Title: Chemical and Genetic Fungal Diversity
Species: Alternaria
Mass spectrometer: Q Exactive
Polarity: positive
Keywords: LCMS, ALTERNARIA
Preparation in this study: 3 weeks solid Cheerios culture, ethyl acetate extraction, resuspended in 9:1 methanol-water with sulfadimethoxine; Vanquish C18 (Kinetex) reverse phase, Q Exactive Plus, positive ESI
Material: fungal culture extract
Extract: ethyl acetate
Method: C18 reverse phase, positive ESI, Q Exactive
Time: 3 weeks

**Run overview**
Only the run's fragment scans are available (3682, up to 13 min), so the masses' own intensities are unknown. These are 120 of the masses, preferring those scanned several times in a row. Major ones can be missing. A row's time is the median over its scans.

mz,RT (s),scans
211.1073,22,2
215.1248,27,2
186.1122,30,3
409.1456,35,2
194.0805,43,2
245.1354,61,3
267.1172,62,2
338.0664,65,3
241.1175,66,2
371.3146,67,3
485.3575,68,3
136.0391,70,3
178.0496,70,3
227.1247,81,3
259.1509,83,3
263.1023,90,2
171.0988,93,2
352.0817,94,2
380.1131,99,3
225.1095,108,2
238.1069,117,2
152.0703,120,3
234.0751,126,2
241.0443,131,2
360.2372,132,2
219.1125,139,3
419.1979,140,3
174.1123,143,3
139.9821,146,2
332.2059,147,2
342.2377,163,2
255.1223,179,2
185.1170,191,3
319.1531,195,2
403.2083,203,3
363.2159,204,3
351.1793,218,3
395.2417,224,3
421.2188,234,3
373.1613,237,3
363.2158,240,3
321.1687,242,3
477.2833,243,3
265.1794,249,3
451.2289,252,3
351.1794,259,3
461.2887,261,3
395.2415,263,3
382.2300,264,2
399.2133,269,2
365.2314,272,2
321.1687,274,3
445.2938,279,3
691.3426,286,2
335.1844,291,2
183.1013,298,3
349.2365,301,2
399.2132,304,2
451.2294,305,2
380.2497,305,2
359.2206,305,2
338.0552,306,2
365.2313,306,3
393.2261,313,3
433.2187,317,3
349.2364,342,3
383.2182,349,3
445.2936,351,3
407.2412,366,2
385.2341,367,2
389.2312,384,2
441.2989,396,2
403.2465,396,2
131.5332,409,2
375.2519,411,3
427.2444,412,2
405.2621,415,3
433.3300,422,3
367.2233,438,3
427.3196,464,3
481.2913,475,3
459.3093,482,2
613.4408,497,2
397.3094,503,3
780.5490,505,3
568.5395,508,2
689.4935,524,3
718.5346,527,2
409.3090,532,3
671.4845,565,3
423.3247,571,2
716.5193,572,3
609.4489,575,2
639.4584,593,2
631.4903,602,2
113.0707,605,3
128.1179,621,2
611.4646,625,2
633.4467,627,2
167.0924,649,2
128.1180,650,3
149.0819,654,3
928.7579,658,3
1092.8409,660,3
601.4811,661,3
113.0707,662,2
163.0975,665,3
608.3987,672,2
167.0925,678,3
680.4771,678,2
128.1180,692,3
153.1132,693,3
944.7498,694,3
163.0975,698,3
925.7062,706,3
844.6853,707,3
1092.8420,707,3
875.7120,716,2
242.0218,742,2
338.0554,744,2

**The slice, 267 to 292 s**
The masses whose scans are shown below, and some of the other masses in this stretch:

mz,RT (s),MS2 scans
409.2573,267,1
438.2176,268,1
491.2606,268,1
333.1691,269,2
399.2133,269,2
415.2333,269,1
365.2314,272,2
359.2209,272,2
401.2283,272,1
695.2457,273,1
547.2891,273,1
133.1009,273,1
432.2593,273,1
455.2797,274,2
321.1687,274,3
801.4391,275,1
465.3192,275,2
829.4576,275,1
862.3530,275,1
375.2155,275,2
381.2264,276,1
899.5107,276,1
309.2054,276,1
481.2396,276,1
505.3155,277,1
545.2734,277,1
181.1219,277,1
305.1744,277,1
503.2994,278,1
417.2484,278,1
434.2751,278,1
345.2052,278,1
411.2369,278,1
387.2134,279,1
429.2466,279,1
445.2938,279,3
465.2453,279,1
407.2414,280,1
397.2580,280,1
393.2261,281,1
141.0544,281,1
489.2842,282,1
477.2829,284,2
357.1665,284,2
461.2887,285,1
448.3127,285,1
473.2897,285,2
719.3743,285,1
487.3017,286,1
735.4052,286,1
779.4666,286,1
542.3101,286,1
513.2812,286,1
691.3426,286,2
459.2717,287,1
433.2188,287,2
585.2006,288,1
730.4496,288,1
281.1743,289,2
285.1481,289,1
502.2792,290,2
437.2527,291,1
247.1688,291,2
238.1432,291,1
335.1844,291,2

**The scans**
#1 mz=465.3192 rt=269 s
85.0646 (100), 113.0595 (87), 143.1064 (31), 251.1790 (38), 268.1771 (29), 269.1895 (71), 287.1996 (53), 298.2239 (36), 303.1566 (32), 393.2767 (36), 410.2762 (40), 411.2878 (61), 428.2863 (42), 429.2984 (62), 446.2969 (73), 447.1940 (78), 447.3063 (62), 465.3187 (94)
Ion C27H45O6+, likely [M+H]+ of C27H44O6; structure open.

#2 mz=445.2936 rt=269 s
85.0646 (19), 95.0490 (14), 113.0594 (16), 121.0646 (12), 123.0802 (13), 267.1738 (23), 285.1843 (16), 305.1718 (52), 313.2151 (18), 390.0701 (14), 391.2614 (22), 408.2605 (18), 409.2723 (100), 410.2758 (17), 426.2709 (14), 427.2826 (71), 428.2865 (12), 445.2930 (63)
Ion C27H41O5+, likely [M+H]+ of C27H40O5; structure open. Estimated probability 0.84.
Peaks:
m/z 85.0646 C5H9O+
m/z 95.0490 C6H7O+
m/z 113.0594 C6H9O2+
m/z 121.0646 C8H9O+
m/z 123.0802 C8H11O+
m/z 267.1738 C19H23O+
m/z 285.1843 C19H25O2+
m/z 313.2151 C21H29O2+
m/z 391.2614 C27H35O2+ (3 H2O lost)
m/z 409.2723 C27H37O3+ (2 H2O lost)
m/z 427.2826 C27H39O4+ (H2O lost)
m/z 445.2930 precursor

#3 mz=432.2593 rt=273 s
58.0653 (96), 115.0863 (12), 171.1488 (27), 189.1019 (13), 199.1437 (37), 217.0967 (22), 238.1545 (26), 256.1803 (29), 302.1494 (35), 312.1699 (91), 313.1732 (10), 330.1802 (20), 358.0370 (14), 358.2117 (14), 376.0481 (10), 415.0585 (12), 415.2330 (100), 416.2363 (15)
Tentatively Tentoxin, CC(C)CC1NC(=O)C(C)N(C)C(=O)CNC(=O)C(=Cc2ccccc2)N(C)C1=O or a related isomer (C22H30N4O4, [M+NH4]+). Estimated probability 0.66.
Peaks:
m/z 58.0653 C3H8N+
m/z 115.0863 C5H11N2O+
m/z 171.1488 C9H19N2O+
m/z 189.1019 C11H13N2O+
m/z 199.1437 C10H19N2O2+
m/z 217.0967 C12H13N2O2+
m/z 238.1545 C12H20N3O2+
m/z 256.1803 C16H22N3+
m/z 302.1494 C16H20N3O3+
m/z 312.1699 C18H22N3O2+
m/z 330.1802 C18H24N3O3+
m/z 358.2117 C20H28N3O3+ (C2H6N2O lost)
m/z 415.2330 C22H31N4O4+ (NH3 lost)

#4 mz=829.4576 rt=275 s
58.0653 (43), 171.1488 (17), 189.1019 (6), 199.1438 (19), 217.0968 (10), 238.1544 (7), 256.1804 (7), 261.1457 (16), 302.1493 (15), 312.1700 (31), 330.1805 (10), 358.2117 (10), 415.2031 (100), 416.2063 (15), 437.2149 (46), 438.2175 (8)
Appears at about the same time as scan 3, and together they fit one molecule, C22H30N4O4, as [M+NH4]+ there and [2M+H]+ here. Tentatively Tentoxin, CC(C)CC1NC(=O)C(C)N(C)C(=O)CNC(=O)C(=Cc2ccccc2)N(C)C1=O or a related isomer (C22H30N4O4, [2M+H]+). This ion alone may not settle the call. Estimated probability 0.59.
Peaks:
m/z 58.0653 C3H8N+
m/z 171.1488 C9H19N2O+
m/z 189.1019 C11H13N2O+
m/z 199.1438 C10H19N2O2+
m/z 217.0968 C12H13N2O2+
m/z 238.1544 C12H20N3O2+
m/z 256.1804 C16H22N3+
m/z 261.1457 C12H17N6O+
m/z 302.1493 C16H20N3O3+
m/z 312.1700 C18H22N3O2+
m/z 330.1805 C18H24N3O3+
m/z 358.2117 C20H28N3O3+
m/z 415.2031 C15H27N8O6+

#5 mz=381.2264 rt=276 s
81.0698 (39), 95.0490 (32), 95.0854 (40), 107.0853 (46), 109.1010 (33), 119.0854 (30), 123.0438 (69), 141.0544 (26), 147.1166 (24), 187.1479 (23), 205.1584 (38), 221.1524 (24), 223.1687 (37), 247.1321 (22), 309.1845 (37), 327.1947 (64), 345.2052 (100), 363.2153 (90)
Ion formula C21H33O6+; adduct and structure open. Estimated probability 0.99.
Peaks:
m/z 81.0698 C6H9+
m/z 95.0490 C6H7O+
m/z 95.0854 C7H11+
m/z 107.0853 C8H11+
m/z 109.1010 C8H13+
m/z 119.0854 C9H11+
m/z 123.0438 C7H7O2+
m/z 141.0544 C7H9O3+
m/z 187.1479 C14H19+
m/z 205.1584 C14H21O+
m/z 221.1524 C14H21O2+
m/z 223.1687 C14H23O2+
m/z 247.1321 C15H19O3+
m/z 309.1845 C21H25O2+
m/z 327.1947 C21H27O3+ (3 H2O lost)
m/z 345.2052 C21H29O4+ (2 H2O lost)
m/z 363.2153 C21H31O5+ (H2O lost)

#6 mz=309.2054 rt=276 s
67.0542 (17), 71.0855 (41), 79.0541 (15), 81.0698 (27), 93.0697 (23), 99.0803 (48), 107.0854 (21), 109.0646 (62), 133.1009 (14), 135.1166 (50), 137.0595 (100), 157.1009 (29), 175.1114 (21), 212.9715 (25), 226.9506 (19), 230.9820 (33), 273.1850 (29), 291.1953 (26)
Ion formula C18H29O4+; adduct and structure open. Estimated probability 1.00.
Peaks:
m/z 67.0542 C5H7+
m/z 71.0855 C5H11+
m/z 79.0541 C6H7+
m/z 81.0698 C6H9+
m/z 93.0697 C7H9+
m/z 99.0803 C6H11O+
m/z 107.0854 C8H11+
m/z 109.0646 C7H9O+
m/z 135.1166 C10H15+
m/z 137.0595 C8H9O2+
m/z 157.1009 C12H13+
m/z 175.1114 C12H15O+
m/z 273.1850 C18H25O2+ (2 H2O lost)
m/z 291.1953 C18H27O3+ (H2O lost)

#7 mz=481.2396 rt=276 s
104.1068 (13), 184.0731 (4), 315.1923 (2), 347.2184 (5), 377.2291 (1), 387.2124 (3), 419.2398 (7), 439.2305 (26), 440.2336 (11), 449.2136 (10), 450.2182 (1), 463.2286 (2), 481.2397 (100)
Ion C23H38NaO9+, likely [M+Na]+ of C23H38O9; structure open. A better scan would help confirm this. Estimated probability 0.81.
Peaks:
m/z 315.1923 C18H28NaO3+
m/z 347.2184 C19H32NaO4+
m/z 377.2291 C20H34NaO5+
m/z 387.2124 C21H32NaO5+ (C2H6O4 lost)
m/z 419.2398 C22H36NaO6+ (CH2O3 lost)
m/z 439.2305 C21H36NaO8+ (C2H2O lost)
m/z 449.2136 C22H34NaO8+ (CH4O lost)
m/z 463.2286 C23H36NaO8+ (H2O lost)
m/z 481.2397 precursor

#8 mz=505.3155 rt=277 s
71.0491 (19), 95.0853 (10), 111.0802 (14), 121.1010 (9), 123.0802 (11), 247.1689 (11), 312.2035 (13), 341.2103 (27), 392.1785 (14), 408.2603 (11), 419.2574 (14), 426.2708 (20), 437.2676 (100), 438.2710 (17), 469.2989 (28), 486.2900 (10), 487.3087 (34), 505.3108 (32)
Ion C29H45O7+, likely [M+H]+ of C29H44O7; structure open. Estimated probability 0.86.
Peaks:
m/z 71.0491 C4H7O+
m/z 95.0853 C7H11+
m/z 111.0802 C7H11O+
m/z 123.0802 C8H11O+
m/z 247.1689 C16H23O2+
m/z 341.2103 C22H29O3+
m/z 419.2574 C28H35O3+
m/z 437.2676 C28H37O4+
m/z 505.3108 precursor

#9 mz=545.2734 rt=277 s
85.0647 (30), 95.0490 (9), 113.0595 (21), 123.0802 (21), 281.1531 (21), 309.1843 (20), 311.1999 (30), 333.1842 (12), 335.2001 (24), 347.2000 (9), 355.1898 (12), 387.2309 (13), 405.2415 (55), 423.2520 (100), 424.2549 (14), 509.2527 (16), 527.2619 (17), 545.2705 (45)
Ion formula C30H41O9+; adduct and structure open. Estimated probability 0.95.
Peaks:
m/z 85.0647 C5H9O+
m/z 95.0490 C6H7O+
m/z 113.0595 C6H9O2+
m/z 123.0802 C8H11O+
m/z 281.1531 C19H21O2+
m/z 309.1843 C21H25O2+
m/z 311.1999 C21H27O2+
m/z 333.1842 C23H25O2+
m/z 335.2001 C23H27O2+
m/z 347.2000 C24H27O2+
m/z 355.1898 C22H27O4+
m/z 387.2309 C27H31O2+
m/z 405.2415 C27H33O3+
m/z 423.2520 C27H35O4+
m/z 509.2527 C30H37O7+ (2 H2O lost)
m/z 527.2619 C30H39O8+ (H2O lost)
m/z 545.2705 precursor

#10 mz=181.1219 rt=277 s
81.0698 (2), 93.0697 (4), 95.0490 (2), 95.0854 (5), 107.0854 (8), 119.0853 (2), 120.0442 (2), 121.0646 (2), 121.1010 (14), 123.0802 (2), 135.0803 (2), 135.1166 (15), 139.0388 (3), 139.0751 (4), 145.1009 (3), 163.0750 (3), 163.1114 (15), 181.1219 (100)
[M+H]+ of C11H16O2. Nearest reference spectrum Dihydroactinidiolide, CC1(C)CCCC2(C)OC(=O)C=C12; the fit is partial, so an isomer is as likely.
Peaks:
m/z 81.0698 C6H9+
m/z 93.0697 C7H9+ (C4H8O2 lost)
m/z 95.0854 C7H11+ (C4H6O2 lost)
m/z 107.0854 C8H11+ (C3H6O2 lost)
m/z 119.0853 C9H11+ (C2H6O2 lost)
m/z 121.0646 C8H9O+ (C3H8O lost)
m/z 123.0802 C8H11O+ (C3H6O lost)
m/z 135.1166 C10H15+ (CH2O2 lost)
m/z 139.0751 C8H11O2+ (C3H6 lost)
m/z 145.1009 C11H13+ (2 H2O lost)
m/z 163.1114 C11H15O+ (H2O lost)
m/z 181.1219 precursor

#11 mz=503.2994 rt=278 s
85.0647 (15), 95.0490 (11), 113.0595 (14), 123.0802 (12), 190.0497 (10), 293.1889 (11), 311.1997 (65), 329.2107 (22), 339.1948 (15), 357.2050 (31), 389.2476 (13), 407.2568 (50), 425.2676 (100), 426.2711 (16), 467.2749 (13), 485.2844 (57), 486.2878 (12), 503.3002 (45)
Ion formula C29H43O7+; adduct and structure open. Estimated probability 0.99.
Peaks:
m/z 85.0647 C5H9O+
m/z 95.0490 C6H7O+
m/z 113.0595 C6H9O2+
m/z 123.0802 C8H11O+
m/z 293.1889 C21H25O+
m/z 311.1997 C21H27O2+
m/z 329.2107 C21H29O3+
m/z 339.1948 C22H27O3+
m/z 357.2050 C22H29O4+
m/z 389.2476 C27H33O2+
m/z 407.2568 C27H35O3+
m/z 425.2676 C27H37O4+ (C2H6O3 lost)
m/z 503.3002 precursor

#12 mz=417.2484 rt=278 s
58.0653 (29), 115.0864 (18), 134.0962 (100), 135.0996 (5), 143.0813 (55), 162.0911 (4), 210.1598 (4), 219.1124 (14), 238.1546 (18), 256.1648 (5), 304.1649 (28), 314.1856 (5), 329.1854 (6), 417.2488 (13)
Ion C22H33N4O4+, likely [M+H]+ of C22H32N4O4; structure open. Estimated probability 1.00.
Candidates for C22H32N4O4 [M+H]+, with the chance of each:
CC(C)CC1N=C(O)C(C)N(C)C(=O)CN=C(O)C(Cc2ccccc2)N(C)C1=O, p=0.14
CC(C)CC1NC(=O)C(Cc2ccccc2)N(C)C(=O)CNC(=O)C(C)N(C)C1=O (in silico), p=0.03
something else, p=0.83
Peaks:
m/z 58.0653 C3H8N+
m/z 115.0864 C5H11N2O+
m/z 134.0962 C9H12N+
m/z 143.0813 C6H11N2O2+
m/z 162.0911 C10H12NO+
m/z 210.1598 C11H20N3O+
m/z 219.1124 C12H15N2O2+
m/z 238.1546 C12H20N3O2+
m/z 256.1648 C12H22N3O3+
m/z 304.1649 C16H22N3O3+
m/z 314.1856 C18H24N3O2+
m/z 329.1854 C19H25N2O3+ (C3H8N2O lost)
m/z 417.2488 precursor

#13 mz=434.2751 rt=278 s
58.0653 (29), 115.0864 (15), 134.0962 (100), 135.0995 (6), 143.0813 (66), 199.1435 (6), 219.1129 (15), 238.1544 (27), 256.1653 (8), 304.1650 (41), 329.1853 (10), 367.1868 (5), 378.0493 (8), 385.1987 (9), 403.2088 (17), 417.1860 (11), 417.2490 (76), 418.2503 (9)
Comes out with scan 12, and together they fit one molecule, C22H32N4O4, as [M+H]+ there and [M+NH4]+ here. The ion is then C22H36N5O4+.
Peaks:
m/z 58.0653 C3H8N+
m/z 115.0864 C5H11N2O+
m/z 134.0962 C9H12N+
m/z 143.0813 C6H11N2O2+
m/z 199.1435 C10H19N2O2+
m/z 219.1129 C12H15N2O2+
m/z 238.1544 C12H20N3O2+
m/z 256.1653 C12H22N3O3+
m/z 304.1650 C16H22N3O3+
m/z 329.1853 C19H25N2O3+
m/z 417.2490 C22H33N4O4+ (NH3 lost)

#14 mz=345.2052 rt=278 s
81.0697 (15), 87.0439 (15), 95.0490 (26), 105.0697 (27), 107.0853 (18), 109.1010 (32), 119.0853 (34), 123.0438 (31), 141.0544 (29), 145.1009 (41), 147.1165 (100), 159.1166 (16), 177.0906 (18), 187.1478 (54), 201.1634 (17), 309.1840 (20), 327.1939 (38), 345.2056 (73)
Ion formula C21H29O4+; adduct and structure open. Estimated probability 1.00.
Peaks:
m/z 81.0697 C6H9+
m/z 87.0439 C4H7O2+
m/z 95.0490 C6H7O+
m/z 105.0697 C8H9+
m/z 107.0853 C8H11+
m/z 109.1010 C8H13+
m/z 119.0853 C9H11+
m/z 123.0438 C7H7O2+
m/z 141.0544 C7H9O3+
m/z 145.1009 C11H13+
m/z 159.1166 C12H15+
m/z 177.0906 C11H13O2+
m/z 187.1478 C14H19+
m/z 201.1634 C15H21+
m/z 309.1840 C21H25O2+ (2 H2O lost)
m/z 327.1939 C21H27O3+ (H2O lost)
m/z 345.2056 precursor

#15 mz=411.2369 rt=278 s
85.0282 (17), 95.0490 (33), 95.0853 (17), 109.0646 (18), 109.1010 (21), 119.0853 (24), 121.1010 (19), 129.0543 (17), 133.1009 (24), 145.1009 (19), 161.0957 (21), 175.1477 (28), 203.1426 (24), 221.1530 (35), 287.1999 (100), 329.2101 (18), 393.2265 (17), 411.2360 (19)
Ion C22H35O7+, likely [M+H]+ of C22H34O7; structure open. Estimated probability 0.78.
Peaks:
m/z 85.0282 C4H5O2+
m/z 95.0490 C6H7O+
m/z 95.0853 C7H11+
m/z 109.0646 C7H9O+
m/z 109.1010 C8H13+
m/z 119.0853 C9H11+
m/z 129.0543 C6H9O3+
m/z 145.1009 C11H13+
m/z 161.0957 C11H13O+
m/z 175.1477 C13H19+
m/z 203.1426 C14H19O+
m/z 221.1530 C14H21O2+
m/z 287.1999 C19H27O2+
m/z 329.2101 C21H29O3+
m/z 393.2265 C22H33O6+ (H2O lost)
m/z 411.2360 precursor

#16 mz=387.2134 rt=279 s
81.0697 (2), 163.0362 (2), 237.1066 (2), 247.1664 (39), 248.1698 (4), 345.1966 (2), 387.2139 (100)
Ion C21H32NaO5+, likely [M+Na]+ of C21H32O5; structure open. Estimated probability 0.89.
Candidates for C21H32O5 [M+Na]+, with the chance of each:
Talarolutin B, CC1CC(=O)C2=C(O1)OC1(C)CCC3C(C)(C)C(O)CC(O)C3(C)C1C2, p=0.18
Tricycloalternarene E, CC(CO)CCCC(C)C1=CCC2(C)OC3=C(CC12O)C(=O)C(O)CC3, p=0.04
Tricycloalternarene 6b, CC(CCC(O)C(C)(C)O)C1=CCC2(C)OC3=C(CC12)C(=O)C(O)CC3, p=0.03
Tricycloalternarene 6a, CC(CCC(O)C(C)(C)O)C1=CCC2(C)OC3=C(CC12)C(=O)CCC3O, p=0.03
something else, p=0.72
Peaks:
m/z 81.0697 C6H9+
m/z 163.0362 C7H8NaO3+
m/z 247.1664 C14H24NaO2+
m/z 387.2139 precursor

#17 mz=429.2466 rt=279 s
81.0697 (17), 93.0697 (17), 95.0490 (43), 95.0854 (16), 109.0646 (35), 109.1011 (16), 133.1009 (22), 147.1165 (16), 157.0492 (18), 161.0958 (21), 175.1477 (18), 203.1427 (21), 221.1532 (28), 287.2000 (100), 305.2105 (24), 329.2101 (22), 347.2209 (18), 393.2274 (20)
Ion C22H37O8+, likely [M+H]+ of C22H36O8; structure open. Estimated probability 0.84.
Peaks:
m/z 81.0697 C6H9+
m/z 93.0697 C7H9+
m/z 95.0490 C6H7O+
m/z 95.0854 C7H11+
m/z 109.0646 C7H9O+
m/z 109.1011 C8H13+
m/z 157.0492 C7H9O4+
m/z 161.0958 C11H13O+
m/z 175.1477 C13H19+
m/z 203.1427 C14H19O+
m/z 221.1532 C14H21O2+
m/z 287.2000 C19H27O2+
m/z 305.2105 C19H29O3+
m/z 329.2101 C21H29O3+
m/z 347.2209 C21H31O4+
m/z 393.2274 C22H33O6+ (2 H2O lost)

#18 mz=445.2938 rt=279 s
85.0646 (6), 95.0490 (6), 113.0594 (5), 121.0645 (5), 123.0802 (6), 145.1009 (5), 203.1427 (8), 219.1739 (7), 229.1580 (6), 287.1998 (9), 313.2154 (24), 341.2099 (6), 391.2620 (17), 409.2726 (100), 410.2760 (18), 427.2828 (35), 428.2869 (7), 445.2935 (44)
Ion formula C27H41O5+; adduct and structure open. Estimated probability 1.00.
Peaks:
m/z 85.0646 C5H9O+
m/z 95.0490 C6H7O+
m/z 113.0594 C6H9O2+
m/z 121.0645 C8H9O+
m/z 123.0802 C8H11O+
m/z 145.1009 C11H13+
m/z 203.1427 C14H19O+
m/z 219.1739 C15H23O+
m/z 229.1580 C16H21O+
m/z 287.1998 C19H27O2+
m/z 313.2154 C21H29O2+
m/z 341.2099 C22H29O3+
m/z 391.2620 C27H35O2+ (3 H2O lost)
m/z 409.2726 C27H37O3+ (2 H2O lost)
m/z 427.2828 C27H39O4+ (H2O lost)
m/z 445.2935 precursor

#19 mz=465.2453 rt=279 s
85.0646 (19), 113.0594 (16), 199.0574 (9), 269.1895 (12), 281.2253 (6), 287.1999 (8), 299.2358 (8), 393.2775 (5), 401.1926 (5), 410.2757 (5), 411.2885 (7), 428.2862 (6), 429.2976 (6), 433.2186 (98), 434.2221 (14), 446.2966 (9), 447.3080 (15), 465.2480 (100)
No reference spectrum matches. Candidate ion formulas, none certain: C23H38NaO8+, score 0.19. Neutral losses: CH4O to 433.2186. Low-mass fragments fit 113.0594 C6H9O2+, 85.0646 C5H9O+.

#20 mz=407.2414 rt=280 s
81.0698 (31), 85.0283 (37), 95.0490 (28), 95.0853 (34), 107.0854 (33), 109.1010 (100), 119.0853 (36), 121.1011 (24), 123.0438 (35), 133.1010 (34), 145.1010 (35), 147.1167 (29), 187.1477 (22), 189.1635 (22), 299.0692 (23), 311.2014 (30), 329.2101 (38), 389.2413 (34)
Ion C23H35O6+, likely [M+H]+ of C23H34O6; structure open. Estimated probability 0.87.
Peaks:
m/z 81.0698 C6H9+
m/z 85.0283 C4H5O2+
m/z 95.0490 C6H7O+
m/z 95.0853 C7H11+
m/z 107.0854 C8H11+
m/z 109.1010 C8H13+
m/z 119.0853 C9H11+
m/z 123.0438 C7H7O2+
m/z 145.1010 C11H13+
m/z 187.1477 C14H19+
m/z 189.1635 C14H21+
m/z 329.2101 C21H29O3+ (C2H6O3 lost)

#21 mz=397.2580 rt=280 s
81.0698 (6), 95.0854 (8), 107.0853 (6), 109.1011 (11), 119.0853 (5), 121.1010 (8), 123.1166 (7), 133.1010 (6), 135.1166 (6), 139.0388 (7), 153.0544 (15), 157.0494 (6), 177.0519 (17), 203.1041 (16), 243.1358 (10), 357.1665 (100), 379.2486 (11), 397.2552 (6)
Ion C22H37O6+, likely [M+H]+ of C22H36O6; structure open. Some main peaks are unassigned, so the spectrum may be mixed.

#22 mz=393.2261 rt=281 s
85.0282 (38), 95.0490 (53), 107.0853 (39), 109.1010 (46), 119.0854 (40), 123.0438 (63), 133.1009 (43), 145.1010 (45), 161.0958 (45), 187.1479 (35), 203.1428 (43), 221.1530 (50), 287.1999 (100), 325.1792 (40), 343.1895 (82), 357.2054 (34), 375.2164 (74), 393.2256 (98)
Comes out with scan 15, and the two masses fit one molecule, C22H34O7, as [M+H]+ there and [M+H-H2O]+ here. So this ion is probably C22H33O6+.
Peaks:
m/z 85.0282 C4H5O2+
m/z 95.0490 C6H7O+
m/z 107.0853 C8H11+
m/z 109.1010 C8H13+
m/z 119.0854 C9H11+
m/z 123.0438 C7H7O2+
m/z 145.1010 C11H13+
m/z 161.0958 C11H13O+
m/z 187.1479 C14H19+
m/z 203.1428 C14H19O+
m/z 221.1530 C14H21O2+
m/z 287.1999 C19H27O2+
m/z 325.1792 C21H25O3+
m/z 343.1895 C21H27O4+
m/z 357.2054 C22H29O4+ (2 H2O lost)
m/z 375.2164 C22H31O5+ (H2O lost)
m/z 393.2256 precursor

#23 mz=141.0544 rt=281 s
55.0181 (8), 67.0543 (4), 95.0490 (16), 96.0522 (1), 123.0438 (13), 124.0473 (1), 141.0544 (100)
Ion formula C7H9O3+; adduct and structure open. Estimated probability 1.00.
Peaks:
m/z 55.0181 C3H3O+ (C4H6O2 lost)
m/z 67.0543 C5H7+ (C2H2O3 lost)
m/z 95.0490 C6H7O+ (CH2O2 lost)
m/z 123.0438 C7H7O2+ (H2O lost)
m/z 141.0544 precursor

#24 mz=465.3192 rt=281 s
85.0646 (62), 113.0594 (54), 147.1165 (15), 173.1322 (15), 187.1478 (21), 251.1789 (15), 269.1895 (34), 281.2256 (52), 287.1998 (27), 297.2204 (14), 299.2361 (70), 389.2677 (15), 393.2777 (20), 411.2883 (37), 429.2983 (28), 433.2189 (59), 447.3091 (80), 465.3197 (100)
Ion formula C27H45O6+; adduct and structure open. Estimated probability 0.99.
Peaks:
m/z 85.0646 C5H9O+
m/z 113.0594 C6H9O2+
m/z 173.1322 C13H17+
m/z 187.1478 C14H19+
m/z 251.1789 C19H23+
m/z 287.1998 C19H27O2+
m/z 299.2361 C21H31O+
m/z 389.2677 C24H37O4+ (C3H8O2 lost)
m/z 393.2777 C27H37O2+
m/z 411.2883 C27H39O3+ (3 H2O lost)
m/z 429.2983 C27H41O4+ (2 H2O lost)
m/z 447.3091 C27H43O5+ (H2O lost)
m/z 465.3197 precursor

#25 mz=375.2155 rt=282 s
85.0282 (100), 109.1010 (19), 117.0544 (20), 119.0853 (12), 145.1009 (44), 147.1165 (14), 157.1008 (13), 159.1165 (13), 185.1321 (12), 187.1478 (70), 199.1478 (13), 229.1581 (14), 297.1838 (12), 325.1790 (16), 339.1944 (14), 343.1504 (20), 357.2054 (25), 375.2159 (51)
Comes out with scan 15, and the two masses fit one molecule, C22H34O7, as [M+H]+ there and [M+H-2H2O]+ here. So this ion is probably C22H31O5+.
Peaks:
m/z 85.0282 C4H5O2+
m/z 109.1010 C8H13+
m/z 117.0544 C5H9O3+
m/z 119.0853 C9H11+
m/z 145.1009 C11H13+
m/z 157.1008 C12H13+
m/z 159.1165 C12H15+
m/z 185.1321 C14H17+
m/z 187.1478 C14H19+
m/z 199.1478 C15H19+
m/z 229.1581 C16H21O+
m/z 297.1838 C20H25O2+ (C2H6O3 lost)
m/z 325.1790 C21H25O3+
m/z 339.1944 C22H27O3+ (2 H2O lost)
m/z 357.2054 C22H29O4+ (H2O lost)
m/z 375.2159 precursor

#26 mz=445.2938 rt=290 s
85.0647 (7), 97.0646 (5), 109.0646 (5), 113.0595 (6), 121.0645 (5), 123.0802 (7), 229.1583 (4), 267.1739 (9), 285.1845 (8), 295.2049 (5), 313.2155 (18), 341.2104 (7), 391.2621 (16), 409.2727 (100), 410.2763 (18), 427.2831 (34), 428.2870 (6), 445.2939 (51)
Ion formula C27H41O5+; adduct and structure open. Estimated probability 1.00.
Peaks:
m/z 85.0647 C5H9O+
m/z 97.0646 C6H9O+
m/z 109.0646 C7H9O+
m/z 113.0595 C6H9O2+
m/z 121.0645 C8H9O+
m/z 123.0802 C8H11O+
m/z 229.1583 C16H21O+
m/z 267.1739 C19H23O+
m/z 285.1845 C19H25O2+
m/z 295.2049 C21H27O+
m/z 313.2155 C21H29O2+
m/z 341.2104 C22H29O3+
m/z 391.2621 C27H35O2+ (3 H2O lost)
m/z 409.2727 C27H37O3+ (2 H2O lost)
m/z 427.2831 C27H39O4+ (H2O lost)
m/z 445.2939 precursor

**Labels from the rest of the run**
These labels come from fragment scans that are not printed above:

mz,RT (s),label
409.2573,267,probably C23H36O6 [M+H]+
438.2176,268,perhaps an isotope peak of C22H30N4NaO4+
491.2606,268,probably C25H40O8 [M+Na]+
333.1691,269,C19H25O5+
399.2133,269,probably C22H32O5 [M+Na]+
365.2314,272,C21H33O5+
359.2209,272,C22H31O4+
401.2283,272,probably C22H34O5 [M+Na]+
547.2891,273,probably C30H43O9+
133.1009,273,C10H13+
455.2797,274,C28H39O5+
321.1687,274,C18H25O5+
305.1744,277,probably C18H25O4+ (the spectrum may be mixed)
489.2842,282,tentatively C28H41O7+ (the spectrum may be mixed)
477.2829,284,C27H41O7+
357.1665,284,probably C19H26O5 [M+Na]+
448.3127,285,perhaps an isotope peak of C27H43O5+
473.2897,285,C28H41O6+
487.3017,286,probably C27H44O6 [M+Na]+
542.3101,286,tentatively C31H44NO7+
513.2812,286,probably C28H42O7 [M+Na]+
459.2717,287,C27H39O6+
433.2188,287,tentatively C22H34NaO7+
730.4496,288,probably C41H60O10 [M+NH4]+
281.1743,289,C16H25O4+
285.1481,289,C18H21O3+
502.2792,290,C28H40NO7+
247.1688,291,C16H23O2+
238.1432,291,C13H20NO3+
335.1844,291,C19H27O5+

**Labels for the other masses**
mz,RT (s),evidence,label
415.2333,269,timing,probably [M+H]+ of the molecule that gives 432.2593 (tentatively Tentoxin or an isomer)
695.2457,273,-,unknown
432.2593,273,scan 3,"tentatively Tentoxin or an isomer, C22H30N4O4 [M+NH4]+"
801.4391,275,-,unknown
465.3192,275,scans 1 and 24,probably C27H44O6 [M+H]+
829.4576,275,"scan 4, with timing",probably [2M+H]+ of the molecule that gives 432.2593 (tentatively Tentoxin or an isomer)
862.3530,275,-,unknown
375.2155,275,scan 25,C22H31O5+
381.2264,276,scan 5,C21H33O6+
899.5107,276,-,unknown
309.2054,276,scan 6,C18H29O4+
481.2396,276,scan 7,probably C23H38O9 [M+Na]+
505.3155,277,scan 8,probably C29H44O7 [M+H]+
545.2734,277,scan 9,C30H41O9+
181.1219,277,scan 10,"tentatively Dihydroactinidiolide or an isomer, C11H16O2 [M+H]+"
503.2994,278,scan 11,C29H43O7+
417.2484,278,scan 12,probably C22H32N4O4 [M+H]+
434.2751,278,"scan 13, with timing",probably [M+NH4]+ of the molecule that gives 417.2484 (C22H32N4O4)
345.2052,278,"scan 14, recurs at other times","C21H29O4+ (perhaps background, or a peak's tail)"
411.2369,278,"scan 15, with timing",probably [M+H-H2O]+ of the molecule that gives 429.2466 (C22H36O8)
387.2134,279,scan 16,probably C21H32O5 [M+Na]+
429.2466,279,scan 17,probably C22H36O8 [M+H]+
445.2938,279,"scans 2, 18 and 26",probably C27H40O5 [M+H]+
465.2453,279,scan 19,unknown
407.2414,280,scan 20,probably C23H34O6 [M+H]+
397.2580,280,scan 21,probably C22H36O6 [M+H]+ (the spectrum may be mixed)
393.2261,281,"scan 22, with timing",probably [M+H-2H2O]+ of the molecule that gives 429.2466 (C22H36O8)
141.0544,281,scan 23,C7H9O3+
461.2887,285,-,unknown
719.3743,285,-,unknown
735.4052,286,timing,probably [M+Na]+ of the molecule that gives 730.4496 (C41H60O10)
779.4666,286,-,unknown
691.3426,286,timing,probably [2M+Na]+ of the molecule that gives 357.1665 (C19H26O5)
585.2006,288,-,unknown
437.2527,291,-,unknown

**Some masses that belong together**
- At 273 s, 3 masses probably come from one molecule, tentatively Tentoxin or an isomer (C22H30N4O4): 432.2593 [M+NH4]+, 415.2333 [M+H]+ and 829.4576 [2M+H]+.
- At 278 s, 2 masses probably come from one molecule, C22H32N4O4: 417.2484 [M+H]+ and 434.2751 [M+NH4]+.
- At 279 s, 3 masses probably come from one molecule, C22H36O8: 429.2466 [M+H]+, 411.2369 [M+H-H2O]+ and 393.2261 [M+H-2H2O]+.
- At 284 s, 2 masses probably come from one molecule, C19H26O5: 357.1665 [M+Na]+ and 691.3426 [2M+Na]+.
- At 288 s, 2 masses probably come from one molecule, C41H60O10: 730.4496 [M+NH4]+ and 735.4052 [M+Na]+.